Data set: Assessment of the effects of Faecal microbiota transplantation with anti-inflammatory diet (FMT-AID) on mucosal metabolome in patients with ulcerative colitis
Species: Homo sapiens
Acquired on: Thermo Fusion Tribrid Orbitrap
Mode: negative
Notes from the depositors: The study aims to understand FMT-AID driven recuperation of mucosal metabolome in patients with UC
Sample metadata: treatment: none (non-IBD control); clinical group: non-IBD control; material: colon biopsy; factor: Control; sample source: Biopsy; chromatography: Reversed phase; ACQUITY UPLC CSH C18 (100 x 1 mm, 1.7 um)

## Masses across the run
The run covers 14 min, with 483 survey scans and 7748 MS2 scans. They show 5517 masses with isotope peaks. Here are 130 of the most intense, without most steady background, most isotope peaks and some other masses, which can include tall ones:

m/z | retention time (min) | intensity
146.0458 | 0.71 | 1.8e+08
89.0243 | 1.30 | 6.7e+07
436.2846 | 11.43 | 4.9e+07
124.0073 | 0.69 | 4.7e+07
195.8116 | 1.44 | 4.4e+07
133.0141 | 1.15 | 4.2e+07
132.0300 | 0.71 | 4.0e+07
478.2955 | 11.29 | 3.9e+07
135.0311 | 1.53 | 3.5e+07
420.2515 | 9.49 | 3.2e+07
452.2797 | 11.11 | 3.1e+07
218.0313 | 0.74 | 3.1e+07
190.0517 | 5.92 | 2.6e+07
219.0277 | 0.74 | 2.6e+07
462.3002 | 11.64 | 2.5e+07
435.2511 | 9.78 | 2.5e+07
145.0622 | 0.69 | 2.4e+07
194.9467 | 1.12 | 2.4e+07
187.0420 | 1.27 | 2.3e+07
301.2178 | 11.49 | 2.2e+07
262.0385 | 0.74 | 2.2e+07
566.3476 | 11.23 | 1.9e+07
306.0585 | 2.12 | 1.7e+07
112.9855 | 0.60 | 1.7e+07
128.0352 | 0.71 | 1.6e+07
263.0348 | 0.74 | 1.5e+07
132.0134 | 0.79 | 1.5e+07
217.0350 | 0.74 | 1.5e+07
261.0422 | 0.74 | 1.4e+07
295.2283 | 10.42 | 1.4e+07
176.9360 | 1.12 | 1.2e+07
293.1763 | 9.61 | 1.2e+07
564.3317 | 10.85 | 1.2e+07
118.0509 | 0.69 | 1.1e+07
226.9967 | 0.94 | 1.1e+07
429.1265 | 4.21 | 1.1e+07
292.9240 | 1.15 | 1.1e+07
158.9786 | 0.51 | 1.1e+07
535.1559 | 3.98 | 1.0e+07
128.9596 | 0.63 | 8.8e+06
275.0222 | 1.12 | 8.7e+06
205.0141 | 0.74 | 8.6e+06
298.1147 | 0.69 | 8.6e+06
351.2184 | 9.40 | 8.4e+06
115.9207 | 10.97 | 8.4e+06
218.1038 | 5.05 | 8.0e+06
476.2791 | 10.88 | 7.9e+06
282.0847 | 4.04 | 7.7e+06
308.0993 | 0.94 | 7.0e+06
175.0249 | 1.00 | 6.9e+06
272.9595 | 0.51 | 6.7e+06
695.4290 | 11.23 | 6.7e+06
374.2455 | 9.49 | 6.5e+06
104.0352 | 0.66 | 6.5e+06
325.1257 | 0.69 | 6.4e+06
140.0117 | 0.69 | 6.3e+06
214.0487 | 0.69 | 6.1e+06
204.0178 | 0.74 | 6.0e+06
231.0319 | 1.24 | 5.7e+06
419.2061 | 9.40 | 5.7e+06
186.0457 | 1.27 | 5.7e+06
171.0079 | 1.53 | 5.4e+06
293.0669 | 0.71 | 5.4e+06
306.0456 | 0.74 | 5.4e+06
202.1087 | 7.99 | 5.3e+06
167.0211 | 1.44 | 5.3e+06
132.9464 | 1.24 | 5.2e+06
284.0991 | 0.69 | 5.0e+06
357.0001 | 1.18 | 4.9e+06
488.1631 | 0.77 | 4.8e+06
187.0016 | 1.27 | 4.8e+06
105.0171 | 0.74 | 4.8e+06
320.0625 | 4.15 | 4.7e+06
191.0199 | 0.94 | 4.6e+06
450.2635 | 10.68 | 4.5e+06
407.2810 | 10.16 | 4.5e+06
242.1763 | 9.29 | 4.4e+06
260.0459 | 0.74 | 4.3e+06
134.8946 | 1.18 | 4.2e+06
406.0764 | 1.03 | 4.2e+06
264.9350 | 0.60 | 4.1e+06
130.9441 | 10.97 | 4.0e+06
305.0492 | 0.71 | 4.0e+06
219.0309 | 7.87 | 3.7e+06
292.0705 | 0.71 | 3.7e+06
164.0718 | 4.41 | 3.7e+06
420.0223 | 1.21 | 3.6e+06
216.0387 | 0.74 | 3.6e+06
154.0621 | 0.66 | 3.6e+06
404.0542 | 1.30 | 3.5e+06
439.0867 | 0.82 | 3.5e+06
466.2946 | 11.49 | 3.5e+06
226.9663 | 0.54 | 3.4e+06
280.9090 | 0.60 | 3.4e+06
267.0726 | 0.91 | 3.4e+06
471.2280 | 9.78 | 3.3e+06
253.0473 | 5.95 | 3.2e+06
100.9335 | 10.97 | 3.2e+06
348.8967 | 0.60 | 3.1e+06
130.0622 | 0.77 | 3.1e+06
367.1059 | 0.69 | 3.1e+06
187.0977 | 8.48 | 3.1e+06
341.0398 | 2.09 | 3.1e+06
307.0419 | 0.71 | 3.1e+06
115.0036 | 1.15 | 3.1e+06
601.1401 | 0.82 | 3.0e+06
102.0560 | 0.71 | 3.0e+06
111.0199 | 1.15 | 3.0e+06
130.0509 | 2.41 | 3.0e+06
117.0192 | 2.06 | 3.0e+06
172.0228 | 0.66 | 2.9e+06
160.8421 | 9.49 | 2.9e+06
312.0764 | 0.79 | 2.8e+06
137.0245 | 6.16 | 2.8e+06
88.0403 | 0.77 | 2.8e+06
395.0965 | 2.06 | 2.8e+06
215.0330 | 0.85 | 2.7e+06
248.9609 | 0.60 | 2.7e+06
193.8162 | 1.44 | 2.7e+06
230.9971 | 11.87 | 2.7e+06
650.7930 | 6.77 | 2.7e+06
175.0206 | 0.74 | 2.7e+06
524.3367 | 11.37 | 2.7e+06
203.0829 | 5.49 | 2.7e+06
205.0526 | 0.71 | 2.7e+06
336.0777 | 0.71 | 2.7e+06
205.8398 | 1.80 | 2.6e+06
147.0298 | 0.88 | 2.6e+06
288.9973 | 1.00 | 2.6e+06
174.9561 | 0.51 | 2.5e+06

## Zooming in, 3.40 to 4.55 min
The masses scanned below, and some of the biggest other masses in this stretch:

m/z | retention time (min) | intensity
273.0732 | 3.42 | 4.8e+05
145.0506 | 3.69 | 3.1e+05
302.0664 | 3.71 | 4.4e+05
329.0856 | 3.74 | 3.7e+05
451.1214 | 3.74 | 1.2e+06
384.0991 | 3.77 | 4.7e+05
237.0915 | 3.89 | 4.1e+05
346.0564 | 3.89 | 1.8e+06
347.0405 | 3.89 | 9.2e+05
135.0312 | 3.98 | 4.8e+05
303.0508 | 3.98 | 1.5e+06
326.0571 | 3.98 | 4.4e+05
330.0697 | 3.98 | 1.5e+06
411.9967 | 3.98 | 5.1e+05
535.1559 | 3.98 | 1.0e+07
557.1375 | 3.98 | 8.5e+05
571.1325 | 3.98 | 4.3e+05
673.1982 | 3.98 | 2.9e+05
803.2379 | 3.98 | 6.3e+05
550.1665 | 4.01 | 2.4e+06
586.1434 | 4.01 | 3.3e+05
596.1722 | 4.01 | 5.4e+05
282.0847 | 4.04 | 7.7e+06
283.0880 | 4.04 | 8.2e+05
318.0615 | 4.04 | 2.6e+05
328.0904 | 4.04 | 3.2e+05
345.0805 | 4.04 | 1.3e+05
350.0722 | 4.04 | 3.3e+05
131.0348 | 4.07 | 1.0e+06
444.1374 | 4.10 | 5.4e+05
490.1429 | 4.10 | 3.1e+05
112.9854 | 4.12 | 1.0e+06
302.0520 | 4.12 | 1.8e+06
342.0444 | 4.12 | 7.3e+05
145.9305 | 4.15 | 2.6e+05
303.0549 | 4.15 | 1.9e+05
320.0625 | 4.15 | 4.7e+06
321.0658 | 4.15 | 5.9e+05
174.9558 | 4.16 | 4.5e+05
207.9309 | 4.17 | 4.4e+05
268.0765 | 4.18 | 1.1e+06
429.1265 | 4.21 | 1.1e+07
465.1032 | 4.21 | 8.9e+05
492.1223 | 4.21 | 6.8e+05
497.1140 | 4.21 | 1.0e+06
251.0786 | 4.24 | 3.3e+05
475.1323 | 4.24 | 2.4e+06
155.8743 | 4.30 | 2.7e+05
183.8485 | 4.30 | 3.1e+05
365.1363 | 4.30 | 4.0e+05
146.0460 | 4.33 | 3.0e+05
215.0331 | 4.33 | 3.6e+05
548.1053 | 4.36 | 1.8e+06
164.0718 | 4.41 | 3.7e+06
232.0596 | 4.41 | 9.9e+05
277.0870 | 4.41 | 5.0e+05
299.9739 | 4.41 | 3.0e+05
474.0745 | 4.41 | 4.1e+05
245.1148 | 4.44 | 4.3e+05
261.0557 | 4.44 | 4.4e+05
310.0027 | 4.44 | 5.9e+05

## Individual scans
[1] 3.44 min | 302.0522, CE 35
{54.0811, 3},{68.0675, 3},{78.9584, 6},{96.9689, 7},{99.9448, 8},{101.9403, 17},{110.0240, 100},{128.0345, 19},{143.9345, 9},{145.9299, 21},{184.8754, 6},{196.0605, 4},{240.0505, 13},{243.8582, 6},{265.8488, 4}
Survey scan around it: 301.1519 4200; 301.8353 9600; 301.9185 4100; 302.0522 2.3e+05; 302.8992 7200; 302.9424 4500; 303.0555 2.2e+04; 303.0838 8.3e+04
Ion formula probably C11H12NO9-. A better scan would help confirm this. (p = 0.84).
Peaks:
m/z 110.0240 C5H4NO2- (loss of C6H8O7)
m/z 128.0345 C5H6NO3- (loss of C6H6O6)
m/z 240.0505 C10H10NO6- (loss of CH2O3)

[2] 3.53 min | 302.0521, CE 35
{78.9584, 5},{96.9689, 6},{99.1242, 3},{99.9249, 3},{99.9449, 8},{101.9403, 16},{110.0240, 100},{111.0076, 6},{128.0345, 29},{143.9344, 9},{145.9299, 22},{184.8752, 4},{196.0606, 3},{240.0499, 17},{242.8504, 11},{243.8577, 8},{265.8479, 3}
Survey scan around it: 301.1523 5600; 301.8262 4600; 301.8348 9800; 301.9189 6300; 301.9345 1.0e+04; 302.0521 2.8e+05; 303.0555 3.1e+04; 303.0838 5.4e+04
Ion formula probably C11H12NO9-. A better scan would help confirm this. (p = 0.69).
Peaks:
m/z 110.0240 C5H4NO2- (loss of C6H8O7)
m/z 111.0076 C5H3O3- (loss of C6H9NO6)
m/z 128.0345 C5H6NO3- (loss of C6H6O6)
m/z 240.0499 C10H10NO6- (loss of CH2O3)

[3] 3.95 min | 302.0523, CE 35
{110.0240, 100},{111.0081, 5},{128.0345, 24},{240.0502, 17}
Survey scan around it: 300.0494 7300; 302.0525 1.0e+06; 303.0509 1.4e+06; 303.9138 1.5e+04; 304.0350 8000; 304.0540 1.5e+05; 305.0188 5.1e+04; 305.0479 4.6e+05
C11H12NO9-; most likely C11H13NO9 as [M-H]-. No structure assigned. (p = 0.98). Likely class: Carboxylic acids and derivatives.
Possible structures for C11H13NO9 [M-H]- (probability):
12% O=C(O)CCC(C(=O)O)N1C(=O)CC(O)(CC(=O)O)C1=O
11% O=C(O)C=C(CC(=O)NC(CCC(=O)O)C(=O)O)C(=O)O (in silico)
77% other
Peaks:
m/z 110.0240 C5H4NO2- (loss of C6H8O7)
m/z 111.0081 C5H3O3- (loss of C6H9NO6)
m/z 128.0345 C5H6NO3- (loss of C6H6O6)
m/z 240.0502 C10H10NO6- (loss of CH2O3)

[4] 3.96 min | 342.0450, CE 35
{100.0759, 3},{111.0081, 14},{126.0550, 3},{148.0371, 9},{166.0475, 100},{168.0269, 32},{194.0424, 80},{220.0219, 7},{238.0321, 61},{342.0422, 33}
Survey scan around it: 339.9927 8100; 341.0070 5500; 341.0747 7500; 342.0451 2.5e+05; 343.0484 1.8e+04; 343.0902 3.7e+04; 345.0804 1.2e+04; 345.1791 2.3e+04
C11H13NNaO10-; most likely C11H15NO10 as [M+Na-2H]-. No structure assigned. Another ion of the same compound would help confirm this. (p = 0.93).
Peaks:
m/z 111.0081 C5H3O3-
m/z 148.0371 C6H7NNaO2- (loss of C5H6O8)
m/z 166.0475 C6H9NNaO3- (loss of C5H4O7)
m/z 168.0269 C5H7NNaO4- (loss of C6H6O6)
m/z 194.0424 C7H9NNaO4- (loss of C4H4O6)
m/z 220.0219 C8H7NNaO5- (loss of C3H6O5)
m/z 238.0321 C8H9NNaO6- (loss of C3H4O4)
m/z 342.0422 C11H13NNaO10- (precursor)

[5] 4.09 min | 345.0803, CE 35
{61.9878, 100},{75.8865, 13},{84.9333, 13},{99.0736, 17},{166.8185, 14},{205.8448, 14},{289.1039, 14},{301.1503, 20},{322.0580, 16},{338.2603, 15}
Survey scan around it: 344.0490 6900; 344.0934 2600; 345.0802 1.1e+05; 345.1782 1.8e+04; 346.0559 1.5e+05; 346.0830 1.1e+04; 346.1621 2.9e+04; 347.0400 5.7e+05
No formula scored well. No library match.

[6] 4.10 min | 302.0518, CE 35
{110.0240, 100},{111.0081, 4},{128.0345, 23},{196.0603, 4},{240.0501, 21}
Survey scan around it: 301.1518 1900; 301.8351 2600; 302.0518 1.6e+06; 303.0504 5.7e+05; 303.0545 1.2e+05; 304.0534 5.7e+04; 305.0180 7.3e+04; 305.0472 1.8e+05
C11H12NO9-; most likely C11H13NO9 as [M-H]-. No structure assigned. (p = 0.98). Likely class: Carboxylic acids and derivatives.
Possible structures for C11H13NO9 [M-H]- (probability):
12% O=C(O)CCC(C(=O)O)N1C(=O)CC(O)(CC(=O)O)C1=O
11% O=C(O)C=C(CC(=O)NC(CCC(=O)O)C(=O)O)C(=O)O (in silico)
77% other
Peaks:
m/z 110.0240 C5H4NO2- (loss of C6H8O7)
m/z 128.0345 C5H6NO3- (loss of C6H6O6)
m/z 240.0501 C10H10NO6- (loss of CH2O3)

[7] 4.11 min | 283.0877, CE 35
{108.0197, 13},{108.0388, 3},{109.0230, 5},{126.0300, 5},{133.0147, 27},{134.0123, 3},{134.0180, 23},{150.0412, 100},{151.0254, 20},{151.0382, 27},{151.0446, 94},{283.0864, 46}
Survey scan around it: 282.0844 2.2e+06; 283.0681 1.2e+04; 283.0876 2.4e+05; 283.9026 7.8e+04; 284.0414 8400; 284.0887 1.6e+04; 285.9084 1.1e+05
C10H12N5O5-; most likely C10H13N5O5 as [M-H]-. No structure assigned. The selected precursor is its M+1 isotope peak. (p = 0.87)

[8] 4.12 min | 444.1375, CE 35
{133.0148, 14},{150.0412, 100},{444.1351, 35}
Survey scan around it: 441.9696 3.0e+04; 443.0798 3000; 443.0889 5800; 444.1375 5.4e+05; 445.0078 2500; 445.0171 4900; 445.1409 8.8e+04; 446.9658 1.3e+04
C16H22N5O10-; most likely C16H23N5O10 as [M-H]-. No structure assigned. (p = 0.98).
Peaks:
m/z 150.0412 C5H4N5O-
m/z 444.1351 C16H22N5O10- (precursor)

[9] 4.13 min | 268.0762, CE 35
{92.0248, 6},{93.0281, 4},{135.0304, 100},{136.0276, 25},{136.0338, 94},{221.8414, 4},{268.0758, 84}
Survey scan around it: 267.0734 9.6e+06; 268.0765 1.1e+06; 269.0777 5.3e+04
C10H11N4O5-; most likely C10H12N4O5 as [M-H]-. No structure assigned. The selected precursor is its M+1 isotope peak. (p = 0.86)

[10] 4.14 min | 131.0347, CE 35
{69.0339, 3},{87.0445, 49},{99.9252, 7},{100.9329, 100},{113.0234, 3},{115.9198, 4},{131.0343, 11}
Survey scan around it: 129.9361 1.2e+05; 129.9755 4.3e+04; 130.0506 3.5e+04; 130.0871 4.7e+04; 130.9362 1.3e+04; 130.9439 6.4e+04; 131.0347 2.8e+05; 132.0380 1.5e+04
Tentatively Glutaric acid, O=C(O)CCCC(=O)O (C5H8O4, [M-H]-). Some main peaks are unassigned, so the spectrum may be mixed.

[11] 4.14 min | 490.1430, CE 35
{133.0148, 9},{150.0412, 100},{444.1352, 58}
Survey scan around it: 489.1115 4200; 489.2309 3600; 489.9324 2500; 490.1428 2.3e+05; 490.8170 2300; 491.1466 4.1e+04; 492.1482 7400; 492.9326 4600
Appears at about the same time as scan 8, and the two masses fit one molecule, C16H23N5O10, as [M-H]- there and [M+HCOO]- here. The ion is then C17H24N5O12-.
Peaks:
m/z 150.0412 C5H4N5O-
m/z 444.1352 C16H22N5O10- (loss of CH2O2)

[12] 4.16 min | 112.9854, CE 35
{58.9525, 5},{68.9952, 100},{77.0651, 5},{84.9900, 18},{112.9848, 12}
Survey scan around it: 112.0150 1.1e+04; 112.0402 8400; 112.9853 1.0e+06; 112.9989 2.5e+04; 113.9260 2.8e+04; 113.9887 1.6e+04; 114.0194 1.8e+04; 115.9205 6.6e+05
Ion formula probably C2F3O2-. (p = 0.51).
Peaks:
m/z 68.9952 CF3- (loss of CO2)
m/z 84.9900 CF3O- (loss of CO)
m/z 112.9848 C2F3O2- (precursor)

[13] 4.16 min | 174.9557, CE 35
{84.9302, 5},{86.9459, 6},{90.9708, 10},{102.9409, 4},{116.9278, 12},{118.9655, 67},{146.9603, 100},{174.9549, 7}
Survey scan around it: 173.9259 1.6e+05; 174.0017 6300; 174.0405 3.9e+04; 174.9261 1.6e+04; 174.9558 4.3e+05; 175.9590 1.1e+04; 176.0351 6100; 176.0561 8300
Likely calcium adduct ion: CaC3H3O6-. (p = 0.89)

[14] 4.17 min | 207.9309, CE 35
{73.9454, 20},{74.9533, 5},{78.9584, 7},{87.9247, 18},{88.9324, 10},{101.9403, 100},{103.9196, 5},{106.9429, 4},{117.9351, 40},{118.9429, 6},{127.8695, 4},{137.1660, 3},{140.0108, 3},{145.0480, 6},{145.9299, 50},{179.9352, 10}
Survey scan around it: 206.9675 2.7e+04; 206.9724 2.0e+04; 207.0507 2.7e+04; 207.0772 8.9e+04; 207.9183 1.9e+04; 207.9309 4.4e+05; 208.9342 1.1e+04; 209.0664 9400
Likely inorganic or metal-containing ion. (p = 0.80)

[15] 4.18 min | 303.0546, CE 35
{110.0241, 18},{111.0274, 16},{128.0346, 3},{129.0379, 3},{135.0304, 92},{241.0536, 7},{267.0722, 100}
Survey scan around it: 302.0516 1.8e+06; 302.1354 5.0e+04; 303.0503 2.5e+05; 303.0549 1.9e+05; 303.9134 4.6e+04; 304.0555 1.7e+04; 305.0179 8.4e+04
Ion formula probably C11H12NO9-. The selected precursor is its M+1 isotope peak. The spectrum may be mixed.

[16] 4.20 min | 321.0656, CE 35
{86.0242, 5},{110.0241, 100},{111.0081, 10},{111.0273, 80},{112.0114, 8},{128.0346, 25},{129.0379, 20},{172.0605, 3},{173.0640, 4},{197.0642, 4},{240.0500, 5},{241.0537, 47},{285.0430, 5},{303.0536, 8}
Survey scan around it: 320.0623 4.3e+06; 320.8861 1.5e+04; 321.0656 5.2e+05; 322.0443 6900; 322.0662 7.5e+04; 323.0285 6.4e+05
Ion formula C11H14NO10-; adduct and structure open. The selected precursor is its M+1 isotope peak.

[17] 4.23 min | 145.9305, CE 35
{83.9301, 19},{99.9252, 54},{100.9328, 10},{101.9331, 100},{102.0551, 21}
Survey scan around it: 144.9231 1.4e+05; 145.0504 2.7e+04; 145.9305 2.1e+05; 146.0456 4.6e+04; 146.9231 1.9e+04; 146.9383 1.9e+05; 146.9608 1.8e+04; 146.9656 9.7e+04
Likely inorganic or metal-containing ion. (p = 0.80)

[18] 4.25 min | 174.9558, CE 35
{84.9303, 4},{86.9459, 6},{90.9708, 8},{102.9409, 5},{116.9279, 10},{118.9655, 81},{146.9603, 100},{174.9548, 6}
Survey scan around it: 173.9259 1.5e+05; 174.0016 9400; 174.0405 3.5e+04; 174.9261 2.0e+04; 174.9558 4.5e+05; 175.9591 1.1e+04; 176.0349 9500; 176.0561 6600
Likely calcium adduct ion: CaC3H3O6-. (p = 0.89)

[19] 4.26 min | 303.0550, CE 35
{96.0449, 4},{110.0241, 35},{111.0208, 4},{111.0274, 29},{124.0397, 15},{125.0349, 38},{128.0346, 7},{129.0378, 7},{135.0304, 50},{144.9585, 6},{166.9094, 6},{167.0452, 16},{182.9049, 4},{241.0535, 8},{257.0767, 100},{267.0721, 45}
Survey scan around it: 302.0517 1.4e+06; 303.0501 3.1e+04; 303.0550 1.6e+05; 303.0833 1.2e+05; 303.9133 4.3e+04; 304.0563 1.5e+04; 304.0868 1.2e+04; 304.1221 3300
Ion formula probably C11H12NO9-. The selected precursor is its M+1 isotope peak.

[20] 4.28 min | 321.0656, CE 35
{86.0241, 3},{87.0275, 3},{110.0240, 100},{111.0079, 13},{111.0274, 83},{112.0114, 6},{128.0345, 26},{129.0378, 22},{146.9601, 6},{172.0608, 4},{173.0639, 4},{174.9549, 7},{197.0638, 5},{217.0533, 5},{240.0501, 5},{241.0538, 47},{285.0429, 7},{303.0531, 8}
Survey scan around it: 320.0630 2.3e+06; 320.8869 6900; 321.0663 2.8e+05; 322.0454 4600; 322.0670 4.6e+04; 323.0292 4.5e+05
Ion formula C11H14NO10-; adduct and structure open. The selected precursor is its M+1 isotope peak.

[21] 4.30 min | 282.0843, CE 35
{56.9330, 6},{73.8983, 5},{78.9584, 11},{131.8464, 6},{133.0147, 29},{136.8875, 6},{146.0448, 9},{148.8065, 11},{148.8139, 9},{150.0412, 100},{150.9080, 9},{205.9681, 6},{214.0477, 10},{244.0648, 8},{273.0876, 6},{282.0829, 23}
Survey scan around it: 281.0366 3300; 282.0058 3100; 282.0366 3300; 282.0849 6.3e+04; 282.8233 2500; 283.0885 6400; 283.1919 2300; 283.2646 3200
C10H12N5O5-; most likely C10H13N5O5 as [M-H]-. No structure assigned. A better scan would help confirm this. (p = 0.87).
Possible structures for C10H13N5O5 [M-H]- (probability):
14% Guanosine, Nc1nc2c(ncn2C2OC(CO)C(O)C2O)c(=O)[nH]1
86% other
Peaks:
m/z 146.0448 C5H8NO4- (loss of C5H4N4O)
m/z 150.0412 C5H4N5O- (loss of C5H8O4)
m/z 282.0829 C10H12N5O5- (precursor)

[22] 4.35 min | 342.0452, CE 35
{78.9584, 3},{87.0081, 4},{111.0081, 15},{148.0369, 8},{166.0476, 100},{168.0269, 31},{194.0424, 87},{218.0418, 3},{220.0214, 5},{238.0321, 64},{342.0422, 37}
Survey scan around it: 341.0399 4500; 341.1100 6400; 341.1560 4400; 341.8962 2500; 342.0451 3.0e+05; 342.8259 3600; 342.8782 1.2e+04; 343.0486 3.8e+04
C11H13NNaO10-; most likely C11H15NO10 as [M+Na-2H]-. No structure assigned. (p = 0.91). Likely class: Carboxylic acids and derivatives. Another ion of the same compound would help confirm this.
Peaks:
m/z 111.0081 C5H3O3-
m/z 148.0369 C6H7NNaO2- (loss of C5H6O8)
m/z 166.0476 C6H9NNaO3- (loss of C5H4O7)
m/z 168.0269 C5H7NNaO4- (loss of C6H6O6)
m/z 194.0424 C7H9NNaO4- (loss of C4H4O6)
m/z 220.0214 C8H7NNaO5- (loss of C3H6O5)
m/z 238.0321 C8H9NNaO6- (loss of C3H4O4)
m/z 342.0422 C11H13NNaO10- (precursor)

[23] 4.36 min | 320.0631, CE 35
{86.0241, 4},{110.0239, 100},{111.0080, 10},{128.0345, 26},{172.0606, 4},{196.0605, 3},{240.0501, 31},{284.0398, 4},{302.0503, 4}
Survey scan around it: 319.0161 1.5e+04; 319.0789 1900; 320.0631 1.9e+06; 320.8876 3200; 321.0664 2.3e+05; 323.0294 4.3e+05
This mass peaks at the same time as that of scan 4, and together they fit one molecule, C11H15NO10, as [M+Na-2H]- there and [M-H]- here. So this ion is probably C11H14NO10-.
Possible structures for C11H15NO10 [M-H]- (probability):
47% O=C(O)CCC(NC(=O)CC(O)(CC(=O)O)C(=O)O)C(=O)O
30% O=C(O)CCC(NC(=O)C(O)(CC(=O)O)CC(=O)O)C(=O)O
23% other
Peaks:
m/z 86.0241 C3H4NO2-
m/z 110.0239 C5H4NO2-
m/z 111.0080 C5H3O3-
m/z 128.0345 C5H6NO3- (loss of C6H8O7)
m/z 240.0501 C10H10NO6- (loss of CH4O4)
m/z 302.0503 C11H12NO9- (loss of H2O)

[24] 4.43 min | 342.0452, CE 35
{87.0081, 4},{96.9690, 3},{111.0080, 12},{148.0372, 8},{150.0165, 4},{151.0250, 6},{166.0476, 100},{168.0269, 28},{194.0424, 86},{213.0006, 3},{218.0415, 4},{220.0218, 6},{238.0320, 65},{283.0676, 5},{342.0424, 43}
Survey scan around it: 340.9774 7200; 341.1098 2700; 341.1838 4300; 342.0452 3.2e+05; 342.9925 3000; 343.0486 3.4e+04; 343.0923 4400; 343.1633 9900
C11H13NNaO10-; most likely C11H15NO10 as [M+Na-2H]-. No structure assigned. (p = 0.92). Likely class: Carboxylic acids and derivatives. Another ion of the same compound would help confirm this.
Peaks:
m/z 111.0080 C5H3O3-
m/z 148.0372 C6H7NNaO2- (loss of C5H6O8)
m/z 166.0476 C6H9NNaO3- (loss of C5H4O7)
m/z 168.0269 C5H7NNaO4- (loss of C6H6O6)
m/z 194.0424 C7H9NNaO4- (loss of C4H4O6)
m/z 218.0415 C9H9NNaO4- (loss of C2H4O6)
m/z 220.0218 C8H7NNaO5- (loss of C3H6O5)
m/z 238.0320 C8H9NNaO6- (loss of C3H4O4)
m/z 342.0424 C11H13NNaO10- (precursor)

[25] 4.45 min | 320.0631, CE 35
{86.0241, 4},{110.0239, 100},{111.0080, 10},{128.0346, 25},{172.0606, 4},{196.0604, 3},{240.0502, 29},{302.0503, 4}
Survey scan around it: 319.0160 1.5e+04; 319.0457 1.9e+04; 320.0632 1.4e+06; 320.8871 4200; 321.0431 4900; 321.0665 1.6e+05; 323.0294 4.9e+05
This mass peaks at the same time as that of scan 4, and together they fit one molecule, C11H15NO10, as [M+Na-2H]- there and [M-H]- here. So this ion is probably C11H14NO10-.
Possible structures for C11H15NO10 [M-H]- (probability):
47% O=C(O)CCC(NC(=O)CC(O)(CC(=O)O)C(=O)O)C(=O)O
30% O=C(O)CCC(NC(=O)C(O)(CC(=O)O)CC(=O)O)C(=O)O
23% other
Peaks:
m/z 110.0239 C5H4NO2-
m/z 111.0080 C5H3O3-
m/z 128.0346 C5H6NO3- (loss of C6H8O7)
m/z 240.0502 C10H10NO6- (loss of CH4O4)
m/z 302.0503 C11H12NO9- (loss of H2O)

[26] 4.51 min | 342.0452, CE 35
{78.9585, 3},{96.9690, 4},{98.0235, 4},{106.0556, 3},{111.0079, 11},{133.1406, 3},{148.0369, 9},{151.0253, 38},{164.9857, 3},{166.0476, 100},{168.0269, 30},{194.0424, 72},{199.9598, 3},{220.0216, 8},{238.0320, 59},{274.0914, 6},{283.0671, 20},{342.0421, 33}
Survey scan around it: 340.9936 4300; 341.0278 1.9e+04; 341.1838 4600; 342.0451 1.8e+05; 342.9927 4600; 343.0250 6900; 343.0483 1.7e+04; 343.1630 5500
C11H13NNaO10-; most likely C11H15NO10 as [M+Na-2H]-. No structure assigned. Another ion of the same compound would help confirm this. (p = 0.93).
Peaks:
m/z 111.0079 C5H3O3-
m/z 148.0369 C6H7NNaO2- (loss of C5H6O8)
m/z 166.0476 C6H9NNaO3- (loss of C5H4O7)
m/z 168.0269 C5H7NNaO4- (loss of C6H6O6)
m/z 194.0424 C7H9NNaO4- (loss of C4H4O6)
m/z 220.0216 C8H7NNaO5- (loss of C3H6O5)
m/z 238.0320 C8H9NNaO6- (loss of C3H4O4)
m/z 342.0421 C11H13NNaO10- (precursor)

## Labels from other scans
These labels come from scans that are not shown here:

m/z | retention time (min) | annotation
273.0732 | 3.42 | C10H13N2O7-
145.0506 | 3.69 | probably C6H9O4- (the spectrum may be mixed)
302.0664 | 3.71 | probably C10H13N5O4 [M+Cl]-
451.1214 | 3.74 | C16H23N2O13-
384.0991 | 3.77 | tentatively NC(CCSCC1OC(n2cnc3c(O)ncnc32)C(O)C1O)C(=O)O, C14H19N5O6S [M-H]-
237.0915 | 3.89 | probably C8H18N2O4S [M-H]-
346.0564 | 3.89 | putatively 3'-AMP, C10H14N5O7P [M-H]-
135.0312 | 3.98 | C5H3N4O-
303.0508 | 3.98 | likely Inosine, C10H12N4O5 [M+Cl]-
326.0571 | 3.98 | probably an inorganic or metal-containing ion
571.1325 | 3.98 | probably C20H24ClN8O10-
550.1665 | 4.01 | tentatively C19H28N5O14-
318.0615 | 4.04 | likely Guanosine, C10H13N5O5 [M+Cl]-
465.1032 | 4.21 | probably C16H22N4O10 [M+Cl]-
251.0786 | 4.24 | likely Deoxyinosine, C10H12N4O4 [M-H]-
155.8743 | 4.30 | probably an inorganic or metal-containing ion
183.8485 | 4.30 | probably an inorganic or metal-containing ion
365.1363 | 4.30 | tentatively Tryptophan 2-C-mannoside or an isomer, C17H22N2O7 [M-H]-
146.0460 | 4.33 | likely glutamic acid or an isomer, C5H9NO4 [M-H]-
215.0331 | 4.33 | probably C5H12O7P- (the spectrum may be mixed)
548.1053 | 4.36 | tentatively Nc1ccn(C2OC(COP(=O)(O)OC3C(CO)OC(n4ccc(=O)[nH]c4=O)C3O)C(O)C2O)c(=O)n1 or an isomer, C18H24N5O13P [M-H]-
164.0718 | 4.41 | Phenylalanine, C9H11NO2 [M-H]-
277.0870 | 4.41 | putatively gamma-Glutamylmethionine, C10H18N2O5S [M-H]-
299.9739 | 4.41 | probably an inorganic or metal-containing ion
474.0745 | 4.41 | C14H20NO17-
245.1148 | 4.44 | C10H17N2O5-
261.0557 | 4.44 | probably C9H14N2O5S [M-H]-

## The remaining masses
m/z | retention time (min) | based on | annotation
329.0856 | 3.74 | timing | probably [M+NO3]- of the molecule that gives 302.0664 (C10H13N5O4)
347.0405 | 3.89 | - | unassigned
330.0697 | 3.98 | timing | probably [M+NO3]- of the molecule that gives 303.0508 (likely Inosine)
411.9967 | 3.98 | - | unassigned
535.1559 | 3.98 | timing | probably [2M-H]- of the molecule that gives 303.0508 (likely Inosine)
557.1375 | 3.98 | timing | probably [2M+Na-2H]- of the molecule that gives 303.0508 (likely Inosine)
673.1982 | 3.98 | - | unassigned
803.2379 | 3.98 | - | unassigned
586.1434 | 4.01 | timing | probably [M+Cl]- of the molecule that gives 550.1665 (tentatively C19H29N5O14)
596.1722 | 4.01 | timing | probably [M+HCOO]- of the molecule that gives 550.1665 (tentatively C19H29N5O14)
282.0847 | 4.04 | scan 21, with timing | probably [M-H]- of the molecule that gives 318.0615 (likely Guanosine)
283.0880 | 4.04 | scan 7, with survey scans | probably an isotope peak of 282.0847
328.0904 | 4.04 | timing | probably [M+HCOO]- of the molecule that gives 318.0615 (likely Guanosine)
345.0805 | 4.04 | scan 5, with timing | probably [M+NO3]- of the molecule that gives 318.0615 (likely Guanosine)
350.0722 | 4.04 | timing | probably [M-H+HCOONa]- of the molecule that gives 318.0615 (likely Guanosine)
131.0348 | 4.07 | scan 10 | tentatively Glutaric acid, C5H8O4 [M-H]- (the spectrum may be mixed)
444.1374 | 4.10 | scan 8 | probably C16H23N5O10 [M-H]-
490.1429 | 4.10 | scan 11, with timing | probably [M+HCOO]- of the molecule that gives 444.1374 (C16H23N5O10)
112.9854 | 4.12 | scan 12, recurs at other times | tentatively C2F3O2- (perhaps background, or a peak's tail)
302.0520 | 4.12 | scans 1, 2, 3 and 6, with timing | probably [M-H-H2O]- of the molecule that gives 320.0625 (C11H15NO10)
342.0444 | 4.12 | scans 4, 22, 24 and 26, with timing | probably [M+Na-2H]- of the molecule that gives 320.0625 (C11H15NO10)
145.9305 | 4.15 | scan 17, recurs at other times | probably an inorganic or metal-containing ion (perhaps background, or a peak's tail)
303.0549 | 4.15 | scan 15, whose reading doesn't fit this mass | unassigned
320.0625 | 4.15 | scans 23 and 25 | probably C11H15NO10 [M-H]-
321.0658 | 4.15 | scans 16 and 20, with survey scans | probably an isotope peak of 320.0625
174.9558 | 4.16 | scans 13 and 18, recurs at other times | probably a calcium adduct ion (perhaps background, or a peak's tail)
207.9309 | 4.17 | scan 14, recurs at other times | probably an inorganic or metal-containing ion (perhaps background, or a peak's tail)
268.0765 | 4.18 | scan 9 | perhaps an isotope peak of C10H11N4O5-
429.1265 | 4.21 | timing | probably [M-H]- of the molecule that gives 465.1032 (C16H22N4O10)
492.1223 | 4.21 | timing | probably [M+NO3]- of the molecule that gives 465.1032 (C16H22N4O10)
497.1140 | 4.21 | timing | probably [M-H+HCOONa]- of the molecule that gives 465.1032 (C16H22N4O10)
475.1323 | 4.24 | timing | probably [M+HCOO]- of the molecule that gives 465.1032 (C16H22N4O10)
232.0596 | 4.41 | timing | probably [M-H+HCOONa]- of the molecule that gives 164.0718 (Phenylalanine)
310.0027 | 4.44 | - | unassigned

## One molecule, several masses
- At 3.71 min, 2 masses probably come from one molecule, C10H13N5O4: 302.0664 [M+Cl]- and 329.0856 [M+NO3]-.
- At 3.98 min, 4 masses probably come from one molecule, likely Inosine (C10H12N4O5): 303.0508 [M+Cl]-, 330.0697 [M+NO3]-, 535.1559 [2M-H]- and 557.1375 [2M+Na-2H]-.
- At 4.01 min, 3 masses probably come from one molecule, C19H29N5O14: 550.1665 [M-H]-, 596.1722 [M+HCOO]- and 586.1434 [M+Cl]-.
- At 4.04 min, 5 masses probably come from one molecule, likely Guanosine (C10H13N5O5): 318.0615 [M+Cl]-, 282.0847 [M-H]-, 328.0904 [M+HCOO]-, 345.0805 [M+NO3]- and 350.0722 [M-H+HCOONa]-.
- At 4.10 min, 2 masses probably come from one molecule, C16H23N5O10: 444.1374 [M-H]- and 490.1429 [M+HCOO]-.
- At 4.15 min, 3 masses probably come from one molecule, C11H15NO10: 320.0625 [M-H]-, 342.0444 [M+Na-2H]- and 302.0520 [M-H-H2O]-.
- At 4.21 min, 5 masses probably come from one molecule, C16H22N4O10: 465.1032 [M+Cl]-, 429.1265 [M-H]-, 475.1323 [M+HCOO]-, 492.1223 [M+NO3]- and 497.1140 [M-H+HCOONa]-.
- At 4.41 min, 2 masses probably come from one molecule, Phenylalanine (C9H11NO2): 164.0718 [M-H]- and 232.0596 [M-H+HCOONa]-.